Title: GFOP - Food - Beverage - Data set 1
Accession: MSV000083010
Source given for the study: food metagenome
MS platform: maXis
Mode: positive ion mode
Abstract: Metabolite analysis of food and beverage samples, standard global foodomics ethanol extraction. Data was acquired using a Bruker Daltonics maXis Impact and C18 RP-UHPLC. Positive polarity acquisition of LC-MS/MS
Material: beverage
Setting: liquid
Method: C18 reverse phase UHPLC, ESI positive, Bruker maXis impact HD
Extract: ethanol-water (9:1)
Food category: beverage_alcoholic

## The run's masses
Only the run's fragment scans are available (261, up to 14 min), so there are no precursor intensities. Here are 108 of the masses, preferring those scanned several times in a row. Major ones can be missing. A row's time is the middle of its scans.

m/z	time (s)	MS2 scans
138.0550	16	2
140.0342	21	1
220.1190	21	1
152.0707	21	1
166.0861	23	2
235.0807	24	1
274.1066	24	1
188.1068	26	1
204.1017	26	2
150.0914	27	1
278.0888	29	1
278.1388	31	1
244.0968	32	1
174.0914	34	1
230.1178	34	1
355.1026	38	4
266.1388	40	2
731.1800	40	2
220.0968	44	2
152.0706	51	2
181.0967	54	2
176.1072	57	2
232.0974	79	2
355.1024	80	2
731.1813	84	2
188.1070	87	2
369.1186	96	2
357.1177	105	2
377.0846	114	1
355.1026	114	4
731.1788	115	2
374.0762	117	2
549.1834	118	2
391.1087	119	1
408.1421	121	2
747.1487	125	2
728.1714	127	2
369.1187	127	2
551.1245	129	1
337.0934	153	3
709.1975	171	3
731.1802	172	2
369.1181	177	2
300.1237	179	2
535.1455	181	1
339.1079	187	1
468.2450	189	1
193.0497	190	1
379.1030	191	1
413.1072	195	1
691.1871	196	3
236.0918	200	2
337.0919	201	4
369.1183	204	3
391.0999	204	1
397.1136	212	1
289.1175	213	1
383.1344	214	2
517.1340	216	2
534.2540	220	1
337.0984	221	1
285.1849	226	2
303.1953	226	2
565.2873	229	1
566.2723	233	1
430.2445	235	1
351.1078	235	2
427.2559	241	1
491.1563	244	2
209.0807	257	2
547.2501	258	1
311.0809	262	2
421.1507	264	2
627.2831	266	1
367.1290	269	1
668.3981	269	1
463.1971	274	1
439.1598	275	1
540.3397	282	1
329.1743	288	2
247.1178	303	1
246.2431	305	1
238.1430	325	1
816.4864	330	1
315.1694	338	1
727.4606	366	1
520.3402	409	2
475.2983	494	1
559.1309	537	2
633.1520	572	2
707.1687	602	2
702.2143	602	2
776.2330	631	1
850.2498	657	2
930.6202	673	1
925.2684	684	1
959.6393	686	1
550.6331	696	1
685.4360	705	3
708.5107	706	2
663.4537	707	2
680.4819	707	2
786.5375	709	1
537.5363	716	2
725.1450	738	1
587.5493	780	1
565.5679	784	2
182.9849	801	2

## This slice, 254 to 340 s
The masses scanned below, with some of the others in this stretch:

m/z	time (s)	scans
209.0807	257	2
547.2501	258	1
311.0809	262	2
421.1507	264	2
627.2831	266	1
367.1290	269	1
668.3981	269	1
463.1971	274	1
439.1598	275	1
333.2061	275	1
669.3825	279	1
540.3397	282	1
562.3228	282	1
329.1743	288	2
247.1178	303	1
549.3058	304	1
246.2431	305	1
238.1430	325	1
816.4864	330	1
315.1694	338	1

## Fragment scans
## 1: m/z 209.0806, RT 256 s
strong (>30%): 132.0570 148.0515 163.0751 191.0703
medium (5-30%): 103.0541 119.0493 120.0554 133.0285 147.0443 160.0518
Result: C11H12O4, seen as [M+H]+. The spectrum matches 3,4-Dimethoxycinnamic acid, COc1ccc(C=CC(=O)O)cc1OC (MSI level 2). (Cinnamic acids and derivatives).
Annotated peaks: 103.0541 C8H7+; 119.0493 C8H7O+ (loss of C3H6O3); 132.0570 C9H8O+•; 133.0285 C8H5O2+ (loss of C3H8O2); 147.0443 C9H7O2+ coumaroyl acylium; 148.0515 C9H8O2+•; 160.0518 C10H8O2+•; 163.0751 C10H11O2+ (loss of CH2O2); 191.0703 C11H11O3+ (loss of H2O)

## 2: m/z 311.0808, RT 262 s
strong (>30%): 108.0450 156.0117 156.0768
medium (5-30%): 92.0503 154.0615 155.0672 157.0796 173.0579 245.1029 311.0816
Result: The ion is C12H15N4O4S+. Confidence 1.00. Likely class: Benzene and substituted derivatives.
Annotated peaks: 92.0503 C6H6N+; 108.0450 C6H6NO+; 154.0615 C6H8N3O2+; 156.0117 C6H6NO2S+; 156.0768 C6H10N3O2+; 245.1029 C12H13N4O2+ (loss of H2O2S); 311.0816 C12H15N4O4S+ (precursor)

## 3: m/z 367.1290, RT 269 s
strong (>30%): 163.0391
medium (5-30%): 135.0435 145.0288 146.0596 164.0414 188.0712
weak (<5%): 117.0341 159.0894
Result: N-Caffeoyltryptophan, C20H18N2O5, [M+H]+, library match (level 2). SMILES O=C(C=Cc1ccc(O)c(O)c1)NC(Cc1c[nH]c2ccccc12)C(=O)O. Compound class: Organic acids and derivatives > Carboxylic acids and derivatives.
Annotated peaks: 117.0341 C8H5O+; 135.0435 C8H7O2+ from *C=Cc1ccc(O)c(O)c1; 145.0288 C9H5O2+; 146.0596 C9H8NO+; 163.0391 C9H7O3+ caffeoyl acylium; 188.0712 C11H10NO2+ from *C(Cc1c[nH]c2ccccc12)C(=O)O

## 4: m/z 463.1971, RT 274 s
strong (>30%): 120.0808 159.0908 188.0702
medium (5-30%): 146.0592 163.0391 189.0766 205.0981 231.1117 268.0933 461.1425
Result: Ion C25H27N4O5+, likely [M+H]+ of C25H26N4O5; structure open. Confidence 0.89. Likely class: Carboxylic acids and derivatives.
Annotated peaks: 120.0808 C8H10N+; 159.0908 C10H11N2+; 163.0391 C9H7O3+; 188.0702 C11H10NO2+; 205.0981 C11H13N2O2+; 231.1117 C13H15N2O2+; 268.0933 C11H14N3O5+
Possible structures for C25H26N4O5 [M+H]+ (probability): O=C1CCC(C(=O)NC(Cc2ccccc2)C(=O)NC(Cc2c[nH]c3ccccc23)C(=O)O)N1 (in silico): 18%; O=C(CCC1NC(=O)C(Cc2ccccc2)NC1=O)NC(Cc1c[nH]c2ccccc12)C(=O)O: 10%; other: 72%

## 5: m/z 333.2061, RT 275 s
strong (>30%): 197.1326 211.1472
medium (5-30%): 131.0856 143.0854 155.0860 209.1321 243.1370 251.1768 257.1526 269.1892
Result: The ion is C20H29O4+. Confidence 1.00.
Annotated peaks: 131.0856 C10H11+; 143.0854 C11H11+; 155.0860 C12H11+; 197.1326 C15H17+; 211.1472 C16H19+; 243.1370 C16H19O2+ (loss of C4H10O2); 257.1526 C17H21O2+ (loss of C3H8O2); 269.1892 C19H25O+ (loss of CH2O2 + H2O)

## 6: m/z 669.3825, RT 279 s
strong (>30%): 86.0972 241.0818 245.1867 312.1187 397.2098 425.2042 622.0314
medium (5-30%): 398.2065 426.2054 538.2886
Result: Ion C31H53N6O10+, likely [M+H]+ of C31H52N6O10; structure open. Confidence 0.76.
Annotated peaks: 86.0972 C5H12N+; 241.0818 C10H13N2O5+; 245.1867 C12H25N2O3+; 312.1187 C13H18N3O6+; 398.2065 C19H30N2O7+•; 425.2042 C19H29N4O7+

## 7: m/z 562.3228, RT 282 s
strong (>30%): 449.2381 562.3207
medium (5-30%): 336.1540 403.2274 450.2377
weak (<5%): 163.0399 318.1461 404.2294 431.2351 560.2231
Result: Ion C26H45N5NaO7+, likely [M+Na]+ of C26H45N5O7; structure open. Confidence 0.93.
Annotated peaks: 163.0399 C9H7O3+; 318.1461 C16H20N3O4+; 562.3207 C26H45N5NaO7+ (precursor)

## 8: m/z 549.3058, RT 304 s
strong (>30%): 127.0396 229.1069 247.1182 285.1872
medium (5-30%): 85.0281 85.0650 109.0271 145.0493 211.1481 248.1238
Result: The ion is C30H45O9+. Confidence 0.98. Likely class: Prenol lipids.
Annotated peaks: 85.0281 C4H5O2+; 85.0650 C5H9O+; 127.0396 C6H7O3+; 145.0493 C6H9O4+; 211.1481 C16H19+; 229.1069 C11H17O5+; 247.1182 C11H19O6+
Possible structures for C30H46O10 [M+H-H2O]+ (probability): C=C1C2CCC3C4(C)CC(OC5OC(CO)C(O)C(O)C5OC(=O)CC(C)C)CC(C(=O)O)C4CCC3(C2)C1O: 8%; C=C1C2CCC3C4(C)CC(OC5OC(COC(=O)CC(C)C)C(O)C(O)C5O)CC(C(=O)O)C4CCC3(C2)C1O: 6%; other: 86%

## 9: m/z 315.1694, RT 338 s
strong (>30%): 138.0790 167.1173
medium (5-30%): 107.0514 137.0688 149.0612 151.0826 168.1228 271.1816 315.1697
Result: Ion formula probably C18H23N2O3+. Confidence 0.59.
Annotated peaks: 138.0790 C7H10N2O+•; 167.1173 C9H15N2O+; 271.1816 C17H23N2O+ (loss of CO2); 315.1697 C18H23N2O3+ (precursor)

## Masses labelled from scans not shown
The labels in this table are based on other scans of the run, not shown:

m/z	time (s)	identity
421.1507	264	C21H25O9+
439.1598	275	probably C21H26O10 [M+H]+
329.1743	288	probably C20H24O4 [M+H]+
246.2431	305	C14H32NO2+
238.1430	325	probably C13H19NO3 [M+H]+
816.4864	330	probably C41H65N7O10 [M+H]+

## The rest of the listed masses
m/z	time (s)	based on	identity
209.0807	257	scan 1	putatively 3,4-Dimethoxycinnamic acid, C11H12O4 [M+H]+
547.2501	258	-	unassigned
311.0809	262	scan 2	C12H15N4O4S+
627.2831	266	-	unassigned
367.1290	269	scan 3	putatively N-Caffeoyltryptophan, C20H18N2O5 [M+H]+
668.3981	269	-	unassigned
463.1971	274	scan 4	probably C25H26N4O5 [M+H]+
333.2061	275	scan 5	C20H29O4+
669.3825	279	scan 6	probably C31H52N6O10 [M+H]+
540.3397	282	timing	probably [M+H]+ of the molecule that gives 562.3228 (C26H45N5O7)
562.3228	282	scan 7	probably C26H45N5O7 [M+Na]+
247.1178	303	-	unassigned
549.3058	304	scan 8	C30H45O9+
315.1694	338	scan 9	tentatively C18H23N2O3+

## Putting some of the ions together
- At 282 s, 2 masses probably come from one molecule, C26H45N5O7: 562.3228 [M+Na]+ and 540.3397 [M+H]+.